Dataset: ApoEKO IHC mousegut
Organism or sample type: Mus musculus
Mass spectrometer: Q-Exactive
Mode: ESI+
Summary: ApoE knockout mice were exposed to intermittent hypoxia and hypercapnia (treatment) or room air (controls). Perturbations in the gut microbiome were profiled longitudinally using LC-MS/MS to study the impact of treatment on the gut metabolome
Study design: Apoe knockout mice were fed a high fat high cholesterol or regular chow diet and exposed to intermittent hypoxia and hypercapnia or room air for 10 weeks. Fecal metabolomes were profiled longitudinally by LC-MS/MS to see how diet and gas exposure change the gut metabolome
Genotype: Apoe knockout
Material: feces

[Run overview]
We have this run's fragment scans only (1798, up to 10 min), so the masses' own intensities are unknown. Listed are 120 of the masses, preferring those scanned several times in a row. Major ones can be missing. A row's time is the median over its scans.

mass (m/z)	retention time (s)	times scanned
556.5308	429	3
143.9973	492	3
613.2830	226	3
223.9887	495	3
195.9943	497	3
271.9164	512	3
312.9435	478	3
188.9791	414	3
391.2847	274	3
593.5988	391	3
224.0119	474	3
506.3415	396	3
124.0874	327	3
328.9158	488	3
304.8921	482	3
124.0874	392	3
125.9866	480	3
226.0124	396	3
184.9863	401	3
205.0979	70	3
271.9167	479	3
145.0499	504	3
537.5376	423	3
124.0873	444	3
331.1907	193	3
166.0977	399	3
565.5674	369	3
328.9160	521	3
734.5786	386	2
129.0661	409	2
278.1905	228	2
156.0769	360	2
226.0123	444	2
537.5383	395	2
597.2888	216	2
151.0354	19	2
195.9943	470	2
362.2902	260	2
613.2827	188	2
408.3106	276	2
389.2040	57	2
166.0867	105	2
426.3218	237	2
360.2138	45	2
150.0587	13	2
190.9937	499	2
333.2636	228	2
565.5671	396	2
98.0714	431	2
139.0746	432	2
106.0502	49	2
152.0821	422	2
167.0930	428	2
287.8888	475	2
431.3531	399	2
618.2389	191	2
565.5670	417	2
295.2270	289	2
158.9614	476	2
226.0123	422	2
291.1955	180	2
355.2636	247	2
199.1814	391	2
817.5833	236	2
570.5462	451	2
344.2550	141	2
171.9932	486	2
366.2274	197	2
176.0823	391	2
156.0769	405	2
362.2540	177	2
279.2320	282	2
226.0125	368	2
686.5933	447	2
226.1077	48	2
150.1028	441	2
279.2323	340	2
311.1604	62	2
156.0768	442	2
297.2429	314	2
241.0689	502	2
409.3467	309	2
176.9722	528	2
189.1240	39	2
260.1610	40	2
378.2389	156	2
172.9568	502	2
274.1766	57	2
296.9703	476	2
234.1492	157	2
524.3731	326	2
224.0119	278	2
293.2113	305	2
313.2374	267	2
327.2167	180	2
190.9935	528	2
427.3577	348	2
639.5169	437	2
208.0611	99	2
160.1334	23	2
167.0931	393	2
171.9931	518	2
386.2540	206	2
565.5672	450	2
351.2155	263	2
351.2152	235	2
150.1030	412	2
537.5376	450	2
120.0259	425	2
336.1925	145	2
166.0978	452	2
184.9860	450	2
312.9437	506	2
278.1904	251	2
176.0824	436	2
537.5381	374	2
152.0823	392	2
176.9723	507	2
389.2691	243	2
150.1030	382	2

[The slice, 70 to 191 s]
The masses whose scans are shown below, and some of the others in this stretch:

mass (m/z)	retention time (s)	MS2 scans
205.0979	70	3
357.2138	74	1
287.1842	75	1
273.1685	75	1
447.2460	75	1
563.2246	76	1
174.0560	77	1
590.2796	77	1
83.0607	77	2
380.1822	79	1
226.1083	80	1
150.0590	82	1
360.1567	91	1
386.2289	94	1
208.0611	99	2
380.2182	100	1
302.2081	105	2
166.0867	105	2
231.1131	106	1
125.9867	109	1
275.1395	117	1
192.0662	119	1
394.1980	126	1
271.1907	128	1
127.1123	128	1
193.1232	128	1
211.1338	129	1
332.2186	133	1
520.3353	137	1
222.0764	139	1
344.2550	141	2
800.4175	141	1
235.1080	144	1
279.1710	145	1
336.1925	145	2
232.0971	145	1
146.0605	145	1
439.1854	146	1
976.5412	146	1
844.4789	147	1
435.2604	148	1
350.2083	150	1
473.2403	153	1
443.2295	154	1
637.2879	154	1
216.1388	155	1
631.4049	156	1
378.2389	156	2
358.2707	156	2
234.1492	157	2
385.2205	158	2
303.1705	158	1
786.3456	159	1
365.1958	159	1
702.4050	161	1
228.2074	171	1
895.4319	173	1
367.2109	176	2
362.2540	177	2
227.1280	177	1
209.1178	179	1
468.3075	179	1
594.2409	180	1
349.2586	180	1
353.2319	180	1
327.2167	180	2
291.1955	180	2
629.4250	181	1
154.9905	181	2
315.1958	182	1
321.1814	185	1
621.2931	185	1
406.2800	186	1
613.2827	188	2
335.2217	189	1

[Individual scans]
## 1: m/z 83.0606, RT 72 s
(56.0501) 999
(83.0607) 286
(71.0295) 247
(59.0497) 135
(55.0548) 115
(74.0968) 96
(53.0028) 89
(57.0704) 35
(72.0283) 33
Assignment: C4H7N2+; most likely C4H6N2 as [M+H]+. No structure assigned. (p = 0.97).
Ranked candidates for C4H6N2 [M+H]+:
- Fomepizole, Cc1cn[nH]c1: 0.32
- 4-methylimidazole, Cc1cnc[nH]1: 0.06
- none of these: 0.62
Peak assignments:
- m/z 56.0501 C3H6N+ loss of HCN
- m/z 83.0607 C4H7N2+ (precursor)

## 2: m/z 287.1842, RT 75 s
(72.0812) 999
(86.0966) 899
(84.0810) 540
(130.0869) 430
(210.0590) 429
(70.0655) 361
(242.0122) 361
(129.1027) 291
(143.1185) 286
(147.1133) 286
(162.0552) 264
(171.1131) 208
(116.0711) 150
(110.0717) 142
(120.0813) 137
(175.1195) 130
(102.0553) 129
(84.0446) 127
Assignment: By mass alone: 143.1185 C7H15N2O+, 129.1027 C6H13N2O+, 120.0813 C8H10N+, 110.0717 C5H8N3+, 86.0966 C5H12N+, 84.0810 C5H10N+, 84.0446 C4H6NO+, 72.0812 C4H10N+, 70.0655 C4H8N+. Often a marker: 86.0966 (leucine or isoleucine immonium), 84.0810 (lysine or pipecolate immonium), 70.0655 (proline immonium); isomers are possible. Formula: undetermined. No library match.

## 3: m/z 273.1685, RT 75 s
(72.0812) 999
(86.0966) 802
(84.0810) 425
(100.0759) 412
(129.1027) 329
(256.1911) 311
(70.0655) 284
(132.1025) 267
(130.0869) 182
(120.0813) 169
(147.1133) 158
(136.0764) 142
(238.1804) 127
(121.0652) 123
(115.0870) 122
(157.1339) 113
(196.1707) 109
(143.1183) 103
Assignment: By mass alone: 157.1339 C8H17N2O+, 143.1183 C7H15N2O+, 136.0764 C8H10NO+, 129.1027 C6H13N2O+, 120.0813 C8H10N+, 115.0870 C5H11N2O+, 100.0759 C5H10NO+, 86.0966 C5H12N+, 84.0810 C5H10N+, 72.0812 C4H10N+, 70.0655 C4H8N+. Often a marker: 120.0813 (phenylalanine immonium), 86.0966 (leucine or isoleucine immonium), 84.0810 (lysine or pipecolate immonium); isomers are possible. Formula: undetermined. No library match.

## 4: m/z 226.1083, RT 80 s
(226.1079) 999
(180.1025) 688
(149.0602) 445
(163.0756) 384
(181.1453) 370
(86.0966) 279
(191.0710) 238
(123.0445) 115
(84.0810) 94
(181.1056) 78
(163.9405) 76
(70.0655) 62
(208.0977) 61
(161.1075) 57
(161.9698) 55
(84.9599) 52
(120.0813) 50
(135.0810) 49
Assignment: The ion is C11H16NO4+. (p = 1.00).
Peak assignments:
- m/z 70.0655 C4H8N+ loss of C7H8O4
- m/z 84.0810 C5H10N+ loss of C6H6O4
- m/z 86.0966 C5H12N+ loss of C6H4O4
- m/z 120.0813 C8H10N+ loss of C3H6O4
- m/z 123.0445 C7H7O2+ loss of C4H9NO2
- m/z 135.0810 C9H11O+ loss of C2H5NO3
- m/z 149.0602 C9H9O2+ loss of C2H7NO2
- m/z 163.0756 C10H11O2+ loss of CH5NO2
- m/z 180.1025 C10H14NO2+ loss of CH2O2
- m/z 191.0710 C11H11O3+ loss of H2O + NH3
- m/z 208.0977 C11H14NO3+ loss of H2O
- m/z 226.1079 C11H16NO4+ (precursor)

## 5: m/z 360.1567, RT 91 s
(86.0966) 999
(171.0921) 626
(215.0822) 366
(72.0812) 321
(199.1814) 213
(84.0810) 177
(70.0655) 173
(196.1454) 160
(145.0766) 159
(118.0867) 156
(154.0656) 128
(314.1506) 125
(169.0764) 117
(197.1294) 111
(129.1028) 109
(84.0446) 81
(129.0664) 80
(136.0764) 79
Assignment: C18H22N3O5+; most likely C18H21N3O5 as [M+H]+. No structure assigned. (p = 0.89).
Ranked candidates for C18H21N3O5 [M+H]+:
- CC(C)C(NC(=O)C1Cc2c([nH]c3ccccc23)C(C(=O)O)N1)C(=O)O (in silico): 0.10
- none of these: 0.90
Peak assignments:
- m/z 70.0655 C4H8N+
- m/z 72.0812 C4H10N+
- m/z 84.0446 C4H6NO+
- m/z 84.0810 C5H10N+
- m/z 86.0966 C5H12N+
- m/z 118.0867 C5H12NO2+
- m/z 129.0664 C5H9N2O2+
- m/z 129.1028 C6H13N2O+
- m/z 136.0764 C8H10NO+
- m/z 145.0766 C9H9N2+
- m/z 154.0656 C11H8N+
- m/z 169.0764 C11H9N2+ loss of C7H13NO5
- m/z 171.0921 C11H11N2+ loss of C7H11NO5
- m/z 196.1454 C10H18N3O+ loss of C8H4O4
- m/z 197.1294 C10H17N2O2+ loss of C8H5NO3
- m/z 215.0822 C12H11N2O2+ loss of C6H11NO3
- m/z 314.1506 C17H20N3O3+ loss of CH2O2

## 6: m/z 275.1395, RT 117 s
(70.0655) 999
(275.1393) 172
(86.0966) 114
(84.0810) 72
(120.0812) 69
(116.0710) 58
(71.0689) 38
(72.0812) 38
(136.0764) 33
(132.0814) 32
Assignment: Ion formula probably C15H19N2O3+. (p = 0.73).
Ranked candidates for C15H18N2O3 [M+H]+:
- O=C(O)C1Cc2ccccc2CN1C(=O)C1CCCN1: 0.09
- O=C(NC1(C(=O)O)Cc2ccccc2C1)C1CCCN1 (in silico): 0.04
- none of these: 0.87
Peak assignments:
- m/z 70.0655 C4H8N+
- m/z 84.0810 C5H10N+ loss of C10H9NO3
- m/z 86.0966 C5H12N+ loss of C10H7NO3
- m/z 116.0710 C5H10NO2+ loss of C10H9NO
- m/z 120.0812 C8H10N+ loss of C7H9NO3
- m/z 275.1393 C15H19N2O3+ (precursor)

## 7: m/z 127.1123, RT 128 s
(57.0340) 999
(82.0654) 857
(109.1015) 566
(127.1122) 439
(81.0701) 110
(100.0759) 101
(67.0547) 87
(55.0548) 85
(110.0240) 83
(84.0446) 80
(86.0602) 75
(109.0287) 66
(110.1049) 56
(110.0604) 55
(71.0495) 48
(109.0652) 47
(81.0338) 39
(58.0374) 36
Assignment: C8H15O+; most likely C8H14O as [M+H]+. No structure assigned. (p = 0.73).
Ranked candidates for C8H14O [M+H]+:
- octenal, CCCCCC=CC=O: 0.47
- Oct-1-en-3-one, C=CC(=O)CCCCC: 0.05
- 5-methylhept-2-enal, CCC(C)CC=CC=O: 0.04
- 4-ethylhex-2-enal, CCC(C=CC=O)CC: 0.03
- none of these: 0.41
Peak assignments:
- m/z 55.0548 C4H7+ loss of C4H8O
- m/z 57.0340 C3H5O+ loss of C5H10
- m/z 67.0547 C5H7+ loss of C3H8O
- m/z 71.0495 C4H7O+ loss of C4H8
- m/z 81.0701 C6H9+ loss of C2H6O
- m/z 109.1015 C8H13+ loss of H2O
- m/z 127.1122 C8H15O+ (precursor)

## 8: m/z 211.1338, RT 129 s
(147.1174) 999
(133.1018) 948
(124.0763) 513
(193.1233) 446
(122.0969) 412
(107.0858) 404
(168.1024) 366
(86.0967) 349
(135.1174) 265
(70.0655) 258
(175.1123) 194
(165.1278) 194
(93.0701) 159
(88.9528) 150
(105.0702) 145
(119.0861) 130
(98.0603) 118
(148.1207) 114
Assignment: Precursor loses H2O to 193.1233, 2 H2O to 175.1123, CH2O2 to 165.1278, CH2O2 + H2O to 147.1174. By mass alone: 165.1278 C11H17O+, 147.1174 C11H15+, 135.1174 C10H15+, 133.1018 C10H13+, 119.0861 C9H11+, 107.0858 C8H11+, 105.0702 C8H9+, 93.0701 C7H9+, 86.0967 C5H12N+. Often a marker: 86.0967 (leucine or isoleucine immonium); isomers are possible. Formula: undetermined. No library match.

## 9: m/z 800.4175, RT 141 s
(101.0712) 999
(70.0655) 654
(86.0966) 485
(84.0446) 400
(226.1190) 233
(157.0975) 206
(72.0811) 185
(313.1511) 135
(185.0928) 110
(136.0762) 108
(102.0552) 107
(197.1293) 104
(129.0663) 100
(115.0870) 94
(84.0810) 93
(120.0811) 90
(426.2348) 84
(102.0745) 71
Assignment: C34H58N9O13+; most likely C34H57N9O13 as [M+H]+. No structure assigned. (p = 0.76).
Peak assignments:
- m/z 70.0655 C4H8N+
- m/z 72.0811 C4H10N+
- m/z 84.0446 C4H6NO+
- m/z 84.0810 C5H10N+
- m/z 86.0966 C5H12N+
- m/z 101.0712 C4H9N2O+
- m/z 102.0552 C4H8NO2+
- m/z 115.0870 C5H11N2O+
- m/z 120.0811 C8H10N+
- m/z 129.0663 C5H9N2O2+
- m/z 136.0762 C8H10NO+
- m/z 157.0975 C7H13N2O2+
- m/z 185.0928 C8H13N2O3+
- m/z 197.1293 C10H17N2O2+
- m/z 226.1190 C10H16N3O3+

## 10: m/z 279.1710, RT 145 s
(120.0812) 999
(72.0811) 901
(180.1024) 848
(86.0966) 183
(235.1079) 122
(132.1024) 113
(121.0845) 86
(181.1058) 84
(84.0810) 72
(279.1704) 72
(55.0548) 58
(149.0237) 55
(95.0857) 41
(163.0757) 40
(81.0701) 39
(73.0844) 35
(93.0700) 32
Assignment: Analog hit: Valylphenylalanine | CC(C)C(N)C(=O)NC(Cc1ccccc1)C(=O)O | [M+H]+ | delta +14.0157 | +CH2. Likely C15H22N2O3, observed as [M+H]+. Treat the relationship as a lead only.
Peak assignments:
- m/z 72.0811 C4H10N+
- m/z 81.0701 C6H9+ loss of C9H14N2O3
- m/z 86.0966 C5H12N+ loss of C10H11NO3
- m/z 93.0700 C7H9+ loss of C8H14N2O3
- m/z 95.0857 C7H11+ loss of C8H12N2O3
- m/z 120.0812 C8H10N+ loss of C7H13NO3
- m/z 163.0757 C10H11O2+ loss of C5H12N2O
- m/z 180.1024 C10H14NO2+ loss of C5H9NO
- m/z 279.1704 C15H23N2O3+ (precursor)

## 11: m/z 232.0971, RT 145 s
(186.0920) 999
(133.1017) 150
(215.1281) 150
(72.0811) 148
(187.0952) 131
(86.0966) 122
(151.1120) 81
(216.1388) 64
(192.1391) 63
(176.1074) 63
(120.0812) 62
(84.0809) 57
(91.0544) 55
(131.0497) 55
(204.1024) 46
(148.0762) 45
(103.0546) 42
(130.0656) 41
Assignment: The ion is C13H14NO3+. (p = 0.99).
Ranked candidates for C13H13NO3 [M+H]+:
- O=C(O)C(Cc1ccccc1)N1CC=CC1=O (in silico): 0.08
- 2-(furan-2-ylamino)-3-phenylpropanoic acid, O=C(O)C(Cc1ccccc1)Nc1ccco1: 0.04
- none of these: 0.88
Peak assignments:
- m/z 84.0809 C5H10N+ loss of C8H4O3
- m/z 91.0544 C7H7+ loss of C6H7NO3
- m/z 103.0546 C8H7+ loss of C5H7NO3
- m/z 120.0812 C8H10N+ loss of C5H4O3
- m/z 130.0656 C9H8N+ loss of C4H6O3
- m/z 131.0497 C9H7O+ loss of C4H7NO2
- m/z 133.1017 C10H13+ loss of C3HNO3
- m/z 148.0762 C9H10NO+ loss of C4H4O2
- m/z 176.1074 C11H14NO+ loss of C2O2
- m/z 186.0920 C12H12NO+ loss of CH2O2
- m/z 204.1024 C12H14NO2+ loss of CO

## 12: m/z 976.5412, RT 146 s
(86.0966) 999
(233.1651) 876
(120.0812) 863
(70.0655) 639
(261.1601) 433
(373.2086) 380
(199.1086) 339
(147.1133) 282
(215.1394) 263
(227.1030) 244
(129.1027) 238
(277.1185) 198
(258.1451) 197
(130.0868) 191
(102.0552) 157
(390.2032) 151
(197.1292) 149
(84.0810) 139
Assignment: Ion formula probably C46H74N9O14+. (p = 0.78). Class: Polypeptides.
Peak assignments:
- m/z 70.0655 C4H8N+
- m/z 84.0810 C5H10N+
- m/z 86.0966 C5H12N+
- m/z 102.0552 C4H8NO2+
- m/z 120.0812 C8H10N+
- m/z 129.1027 C6H13N2O+
- m/z 130.0868 C6H12NO2+
- m/z 147.1133 C6H15N2O2+
- m/z 197.1292 C10H17N2O2+
- m/z 199.1086 C9H15N2O3+
- m/z 215.1394 C10H19N2O3+
- m/z 227.1030 C10H15N2O4+
- m/z 233.1651 C14H21N2O+
- m/z 258.1451 C11H20N3O4+
- m/z 261.1601 C15H21N2O2+
- m/z 277.1185 C14H17N2O4+

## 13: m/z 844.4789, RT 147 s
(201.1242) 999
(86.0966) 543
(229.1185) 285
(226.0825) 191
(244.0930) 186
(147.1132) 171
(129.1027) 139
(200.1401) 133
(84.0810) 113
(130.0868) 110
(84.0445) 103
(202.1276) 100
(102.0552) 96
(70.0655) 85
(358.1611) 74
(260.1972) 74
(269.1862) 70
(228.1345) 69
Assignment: C37H66N9O13+; most likely C37H65N9O13 as [M+H]+. No structure assigned. (p = 0.94).
Peak assignments:
- m/z 70.0655 C4H8N+
- m/z 84.0445 C4H6NO+
- m/z 84.0810 C5H10N+
- m/z 86.0966 C5H12N+
- m/z 102.0552 C4H8NO2+
- m/z 129.1027 C6H13N2O+
- m/z 130.0868 C6H12NO2+
- m/z 147.1132 C6H15N2O2+
- m/z 200.1401 C9H18N3O2+
- m/z 201.1242 C9H17N2O3+
- m/z 226.0825 C9H12N3O4+
- m/z 228.1345 C10H18N3O3+
- m/z 229.1185 C10H17N2O4+
- m/z 244.0930 C9H14N3O5+
- m/z 260.1972 C12H26N3O3+
- m/z 269.1862 C14H25N2O3+

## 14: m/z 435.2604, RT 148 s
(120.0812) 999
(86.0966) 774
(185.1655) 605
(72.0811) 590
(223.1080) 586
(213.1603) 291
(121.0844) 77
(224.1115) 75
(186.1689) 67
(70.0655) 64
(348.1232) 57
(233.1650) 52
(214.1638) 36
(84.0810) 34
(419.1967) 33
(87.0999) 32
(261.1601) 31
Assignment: C22H35N4O5+; most likely C22H34N4O5 as [M+H]+. No structure assigned. (p = 1.00). Class: Polypeptides.
Ranked candidates for C22H34N4O5 [M+H]+:
- CC(C)CC(NC(=O)C(N)C(C)C)C(=O)NC(Cc1ccccc1)C(=O)NCC(=O)O (in silico): 0.12
- CCC(C)C(NC(=O)C(N)C(C)C)C(=O)NC(Cc1ccccc1)C(=O)NCC(=O)O (in silico): 0.03
- none of these: 0.85
Peak assignments:
- m/z 70.0655 C4H8N+
- m/z 72.0811 C4H10N+
- m/z 86.0966 C5H12N+
- m/z 120.0812 C8H10N+
- m/z 185.1655 C10H21N2O+
- m/z 213.1603 C11H21N2O2+
- m/z 223.1080 C11H15N2O3+
- m/z 233.1650 C14H21N2O+

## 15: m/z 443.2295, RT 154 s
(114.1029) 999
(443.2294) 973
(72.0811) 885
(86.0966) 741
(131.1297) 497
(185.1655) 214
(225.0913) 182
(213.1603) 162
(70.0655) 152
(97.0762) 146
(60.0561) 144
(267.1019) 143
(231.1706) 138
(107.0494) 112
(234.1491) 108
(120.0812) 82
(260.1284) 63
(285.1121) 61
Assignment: C23H31N4O5+; most likely C23H30N4O5 as [M+H]+. No structure assigned. (p = 0.96).
Peak assignments:
- m/z 70.0655 C4H8N+
- m/z 72.0811 C4H10N+
- m/z 86.0966 C5H12N+
- m/z 97.0762 C5H9N2+
- m/z 107.0494 C7H7O+
- m/z 114.1029 C5H12N3+
- m/z 120.0812 C8H10N+
- m/z 131.1297 C5H15N4+
- m/z 185.1655 C10H21N2O+
- m/z 213.1603 C11H21N2O2+
- m/z 225.0913 C15H13O2+
- m/z 231.1706 C11H23N2O3+
- m/z 234.1491 C14H20NO2+
- m/z 260.1284 C15H18NO3+ loss of C8H13N3O2
- m/z 267.1019 C17H15O3+ loss of C6H16N4O2
- m/z 285.1121 C17H17O4+ loss of C6H14N4O
- m/z 443.2294 C23H31N4O5+ (precursor)

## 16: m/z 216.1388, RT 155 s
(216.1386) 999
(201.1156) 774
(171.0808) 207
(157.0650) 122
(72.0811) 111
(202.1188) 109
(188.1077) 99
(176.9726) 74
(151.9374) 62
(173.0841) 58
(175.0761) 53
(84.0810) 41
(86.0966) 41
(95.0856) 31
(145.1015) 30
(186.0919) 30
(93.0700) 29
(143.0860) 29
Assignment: The ion is C14H18NO+. (p = 0.91).
Peak assignments:
- m/z 72.0811 C4H10N+ loss of C10H8O
- m/z 84.0810 C5H10N+ loss of C9H8O
- m/z 86.0966 C5H12N+ loss of C9H6O
- m/z 157.0650 C11H9O+ loss of C3H9N
- m/z 171.0808 C12H11O+ loss of C2H7N
- m/z 188.1077 C12H14NO+ loss of C2H4
- m/z 201.1156 C13H15NO+•
- m/z 216.1386 C14H18NO+ (precursor)

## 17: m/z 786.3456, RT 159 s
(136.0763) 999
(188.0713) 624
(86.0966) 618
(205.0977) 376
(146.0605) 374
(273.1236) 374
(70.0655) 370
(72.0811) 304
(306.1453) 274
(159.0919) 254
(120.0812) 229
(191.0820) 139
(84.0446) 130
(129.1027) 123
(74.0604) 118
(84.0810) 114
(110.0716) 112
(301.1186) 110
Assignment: By mass alone: 159.0919 C10H11N2+, 136.0763 C8H10NO+, 129.1027 C6H13N2O+, 120.0812 C8H10N+, 110.0716 C5H8N3+, 86.0966 C5H12N+, 84.0810 C5H10N+, 84.0446 C4H6NO+, 74.0604 C3H8NO+, 72.0811 C4H10N+, 70.0655 C4H8N+. Often a marker: 159.0919 (tryptophan immonium), 136.0763 (tyrosine immonium), 120.0812 (phenylalanine immonium); isomers are possible. Formula: undetermined. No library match.

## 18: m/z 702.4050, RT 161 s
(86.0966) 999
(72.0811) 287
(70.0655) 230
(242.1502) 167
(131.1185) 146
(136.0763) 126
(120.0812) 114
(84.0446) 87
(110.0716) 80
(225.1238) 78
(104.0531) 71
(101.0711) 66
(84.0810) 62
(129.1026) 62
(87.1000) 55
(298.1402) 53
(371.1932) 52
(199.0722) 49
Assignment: By mass alone: 136.0763 C8H10NO+, 131.1185 C6H15N2O+, 129.1026 C6H13N2O+, 120.0812 C8H10N+, 110.0716 C5H8N3+, 101.0711 C4H9N2O+, 86.0966 C5H12N+, 84.0810 C5H10N+, 84.0446 C4H6NO+, 72.0811 C4H10N+, 70.0655 C4H8N+. Often a marker: 86.0966 (leucine or isoleucine immonium), 70.0655 (proline immonium); isomers are possible. Formula: undetermined. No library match.

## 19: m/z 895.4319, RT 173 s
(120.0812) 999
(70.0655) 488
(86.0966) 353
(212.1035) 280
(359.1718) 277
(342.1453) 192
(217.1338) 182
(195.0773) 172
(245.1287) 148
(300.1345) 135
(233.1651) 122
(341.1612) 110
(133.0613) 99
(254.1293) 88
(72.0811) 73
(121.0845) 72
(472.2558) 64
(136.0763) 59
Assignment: C42H59N10O12+; most likely C42H58N10O12 as [M+H]+. No structure assigned. (p = 0.80).
Peak assignments:
- m/z 70.0655 C4H8N+
- m/z 72.0811 C4H10N+
- m/z 86.0966 C5H12N+
- m/z 120.0812 C8H10N+
- m/z 133.0613 C4H9N2O3+
- m/z 136.0763 C8H10NO+
- m/z 195.0773 C9H11N2O3+
- m/z 212.1035 C9H14N3O3+
- m/z 217.1338 C13H17N2O+
- m/z 233.1651 C14H21N2O+
- m/z 245.1287 C14H17N2O2+
- m/z 254.1293 C15H16N3O+
- m/z 300.1345 C16H18N3O3+
- m/z 342.1453 C18H20N3O4+

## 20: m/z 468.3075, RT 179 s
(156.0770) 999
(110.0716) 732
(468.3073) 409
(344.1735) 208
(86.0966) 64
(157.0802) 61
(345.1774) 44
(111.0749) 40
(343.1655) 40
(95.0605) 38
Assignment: C24H42N3O6+; most likely C24H41N3O6 as [M+H]+. No structure assigned. A better scan would help confirm this. (p = 0.81).
Peak assignments:
- m/z 86.0966 C5H12N+
- m/z 110.0716 C5H8N3+
- m/z 156.0770 C6H10N3O2+
- m/z 468.3073 C24H42N3O6+ (precursor)

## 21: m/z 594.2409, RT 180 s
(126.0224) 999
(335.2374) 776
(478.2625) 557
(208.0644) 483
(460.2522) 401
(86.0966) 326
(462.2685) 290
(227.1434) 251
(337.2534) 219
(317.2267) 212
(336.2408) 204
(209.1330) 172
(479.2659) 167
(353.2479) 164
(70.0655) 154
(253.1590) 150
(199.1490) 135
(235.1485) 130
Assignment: C26H44NO10S2+; most likely C26H43NO10S2 as [M+H]+. No structure assigned. (p = 0.74). Class: Steroids and steroid derivatives.
Peak assignments:
- m/z 70.0655 C4H8N+
- m/z 86.0966 C5H12N+
- m/z 126.0224 C2H8NO3S+
- m/z 199.1490 C15H19+
- m/z 208.0644 C7H14NO4S+
- m/z 209.1330 C16H17+
- m/z 227.1434 C16H19O+
- m/z 235.1485 C18H19+
- m/z 253.1590 C18H21O+
- m/z 317.2267 C24H29+
- m/z 335.2374 C24H31O+
- m/z 337.2534 C24H33O+
- m/z 353.2479 C24H33O2+

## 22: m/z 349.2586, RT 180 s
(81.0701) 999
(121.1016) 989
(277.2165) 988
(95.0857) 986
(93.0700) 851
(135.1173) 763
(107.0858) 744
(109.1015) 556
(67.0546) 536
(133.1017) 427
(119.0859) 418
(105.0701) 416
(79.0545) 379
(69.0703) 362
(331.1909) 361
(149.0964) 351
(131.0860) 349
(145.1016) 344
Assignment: By mass alone: 149.0964 C10H13O+, 145.1016 C11H13+, 135.1173 C10H15+, 133.1017 C10H13+, 131.0860 C10H11+, 121.1016 C9H13+, 119.0859 C9H11+, 109.1015 C8H13+, 107.0858 C8H11+, 105.0701 C8H9+, 95.0857 C7H11+, 93.0700 C7H9+, 81.0701 C6H9+, 79.0545 C6H7+, 69.0703 C5H9+, 67.0546 C5H7+. Formula: undetermined. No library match.

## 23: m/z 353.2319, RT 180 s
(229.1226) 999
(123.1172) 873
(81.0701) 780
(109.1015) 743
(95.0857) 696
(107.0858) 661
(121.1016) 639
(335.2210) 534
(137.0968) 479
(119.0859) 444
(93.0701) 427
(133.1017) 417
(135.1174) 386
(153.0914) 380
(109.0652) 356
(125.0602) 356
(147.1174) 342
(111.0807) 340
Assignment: Precursor loses H2O to 335.2210. By mass alone: 147.1174 C11H15+, 137.0968 C9H13O+, 135.1174 C10H15+, 133.1017 C10H13+, 125.0602 C7H9O2+, 123.1172 C9H15+, 121.1016 C9H13+, 119.0859 C9H11+, 111.0807 C7H11O+, 109.1015 C8H13+, 109.0652 C7H9O+, 107.0858 C8H11+, 95.0857 C7H11+, 93.0701 C7H9+, 81.0701 C6H9+. Formula: undetermined. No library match.

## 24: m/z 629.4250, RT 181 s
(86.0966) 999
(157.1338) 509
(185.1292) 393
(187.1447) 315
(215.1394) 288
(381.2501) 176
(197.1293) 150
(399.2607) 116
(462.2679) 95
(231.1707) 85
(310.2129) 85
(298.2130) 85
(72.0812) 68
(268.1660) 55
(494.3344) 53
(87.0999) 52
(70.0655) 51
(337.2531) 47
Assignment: C30H57N6O8+; most likely C30H56N6O8 as [M+H]+. No structure assigned. (p = 0.97).
Peak assignments:
- m/z 70.0655 C4H8N+
- m/z 72.0812 C4H10N+
- m/z 86.0966 C5H12N+
- m/z 157.1338 C8H17N2O+
- m/z 185.1292 C9H17N2O2+
- m/z 187.1447 C9H19N2O2+
- m/z 197.1293 C10H17N2O2+
- m/z 215.1394 C10H19N2O3+
- m/z 231.1707 C11H23N2O3+
- m/z 268.1660 C13H22N3O3+
- m/z 298.2130 C15H28N3O3+
- m/z 310.2129 C16H28N3O3+
- m/z 337.2531 C24H33O+
- m/z 399.2607 C19H35N4O5+
- m/z 494.3344 C25H44N5O5+ loss of C5H13NO3

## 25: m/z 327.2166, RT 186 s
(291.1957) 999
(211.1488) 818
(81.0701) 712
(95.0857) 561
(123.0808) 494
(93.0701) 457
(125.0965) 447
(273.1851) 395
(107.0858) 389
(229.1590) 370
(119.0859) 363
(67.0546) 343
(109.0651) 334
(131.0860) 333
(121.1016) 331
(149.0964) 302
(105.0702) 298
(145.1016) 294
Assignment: C18H31O5+; most likely C18H30O5 as [M+H]+. No structure assigned. (p = 0.78).
Peak assignments:
- m/z 67.0546 C5H7+
- m/z 81.0701 C6H9+
- m/z 93.0701 C7H9+
- m/z 95.0857 C7H11+
- m/z 105.0702 C8H9+
- m/z 107.0858 C8H11+
- m/z 109.0651 C7H9O+
- m/z 119.0859 C9H11+
- m/z 121.1016 C9H13+
- m/z 123.0808 C8H11O+
- m/z 125.0965 C8H13O+
- m/z 131.0860 C10H11+
- m/z 145.1016 C11H13+
- m/z 149.0964 C10H13O+ loss of C8H18O4
- m/z 211.1488 C16H19+
- m/z 229.1590 C16H21O+
- m/z 273.1851 C18H25O2+ loss of 3 H2O
- m/z 291.1957 C18H27O3+ loss of 2 H2O

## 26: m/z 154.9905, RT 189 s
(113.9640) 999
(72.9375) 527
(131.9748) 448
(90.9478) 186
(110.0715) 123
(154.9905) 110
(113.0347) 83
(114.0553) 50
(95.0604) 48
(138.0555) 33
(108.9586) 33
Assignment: Likely inorganic or metal-containing ion. (p = 0.80)

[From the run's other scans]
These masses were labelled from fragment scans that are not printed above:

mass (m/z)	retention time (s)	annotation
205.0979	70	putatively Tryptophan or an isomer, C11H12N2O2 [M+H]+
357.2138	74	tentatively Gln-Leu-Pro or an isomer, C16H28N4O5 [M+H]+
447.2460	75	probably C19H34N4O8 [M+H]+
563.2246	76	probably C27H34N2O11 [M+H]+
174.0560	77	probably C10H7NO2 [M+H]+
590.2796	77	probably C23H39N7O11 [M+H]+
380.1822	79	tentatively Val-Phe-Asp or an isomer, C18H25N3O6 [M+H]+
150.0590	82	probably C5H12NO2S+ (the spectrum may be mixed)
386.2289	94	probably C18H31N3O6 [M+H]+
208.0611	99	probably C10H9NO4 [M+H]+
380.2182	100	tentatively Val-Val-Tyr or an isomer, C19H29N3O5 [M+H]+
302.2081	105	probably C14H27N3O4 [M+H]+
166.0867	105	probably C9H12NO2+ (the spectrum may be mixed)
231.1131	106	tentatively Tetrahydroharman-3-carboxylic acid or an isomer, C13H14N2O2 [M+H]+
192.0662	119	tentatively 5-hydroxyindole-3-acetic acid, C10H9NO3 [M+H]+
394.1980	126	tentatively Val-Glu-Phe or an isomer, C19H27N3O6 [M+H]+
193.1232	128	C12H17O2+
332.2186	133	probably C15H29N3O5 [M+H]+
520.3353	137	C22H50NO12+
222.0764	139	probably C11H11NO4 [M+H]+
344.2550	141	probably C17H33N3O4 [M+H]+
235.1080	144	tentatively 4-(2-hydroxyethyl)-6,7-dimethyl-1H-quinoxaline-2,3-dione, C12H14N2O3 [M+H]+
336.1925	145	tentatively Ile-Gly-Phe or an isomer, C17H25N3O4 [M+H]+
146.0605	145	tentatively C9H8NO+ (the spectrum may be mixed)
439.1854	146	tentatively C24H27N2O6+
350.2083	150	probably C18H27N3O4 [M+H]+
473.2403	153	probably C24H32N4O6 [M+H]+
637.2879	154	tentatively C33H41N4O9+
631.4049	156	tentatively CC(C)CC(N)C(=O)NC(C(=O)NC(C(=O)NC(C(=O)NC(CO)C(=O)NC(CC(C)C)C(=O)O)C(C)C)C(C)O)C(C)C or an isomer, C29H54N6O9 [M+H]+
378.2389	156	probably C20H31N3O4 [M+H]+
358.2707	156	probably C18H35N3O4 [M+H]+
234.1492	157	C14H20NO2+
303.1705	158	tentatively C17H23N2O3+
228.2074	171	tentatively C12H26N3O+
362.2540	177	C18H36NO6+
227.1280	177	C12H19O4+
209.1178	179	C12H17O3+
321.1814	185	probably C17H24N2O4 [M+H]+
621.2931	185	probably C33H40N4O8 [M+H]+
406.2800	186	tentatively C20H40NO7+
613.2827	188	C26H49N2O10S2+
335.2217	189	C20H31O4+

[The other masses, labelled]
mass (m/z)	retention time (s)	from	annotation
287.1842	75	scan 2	not assigned
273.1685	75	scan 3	not assigned
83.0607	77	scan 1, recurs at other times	probably C4H6N2 [M+H]+ (perhaps background, or a peak's tail)
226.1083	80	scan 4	C11H16NO4+
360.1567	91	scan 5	probably C18H21N3O5 [M+H]+
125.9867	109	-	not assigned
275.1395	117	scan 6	tentatively C15H19N2O3+
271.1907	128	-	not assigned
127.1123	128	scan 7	probably C8H14O [M+H]+
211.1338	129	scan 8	not assigned
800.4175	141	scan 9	probably C34H57N9O13 [M+H]+
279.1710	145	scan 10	probably C15H22N2O3 [M+H]+
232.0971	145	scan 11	C13H14NO3+
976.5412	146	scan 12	tentatively C46H74N9O14+
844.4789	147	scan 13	probably C37H65N9O13 [M+H]+
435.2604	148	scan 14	probably C22H34N4O5 [M+H]+
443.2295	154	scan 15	probably C23H30N4O5 [M+H]+
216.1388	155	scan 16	C14H18NO+
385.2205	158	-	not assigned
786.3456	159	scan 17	not assigned
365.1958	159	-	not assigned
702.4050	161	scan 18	not assigned
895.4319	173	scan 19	probably C42H58N10O12 [M+H]+
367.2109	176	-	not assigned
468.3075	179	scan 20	probably C24H41N3O6 [M+H]+
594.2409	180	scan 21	probably C26H43NO10S2 [M+H]+
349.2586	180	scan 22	not assigned
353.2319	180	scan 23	not assigned
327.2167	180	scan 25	probably C18H30O5 [M+H]+
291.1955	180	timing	probably [M+H-2H2O]+ of the molecule that gives 327.2167 (C18H30O5)
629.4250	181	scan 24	probably C30H56N6O8 [M+H]+
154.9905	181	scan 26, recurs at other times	probably an inorganic or metal-containing ion (perhaps background, or a peak's tail)
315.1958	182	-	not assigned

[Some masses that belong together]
- At 180 s, 2 masses probably come from one molecule, C18H30O5: 327.2167 [M+H]+ and 291.1955 [M+H-2H2O]+.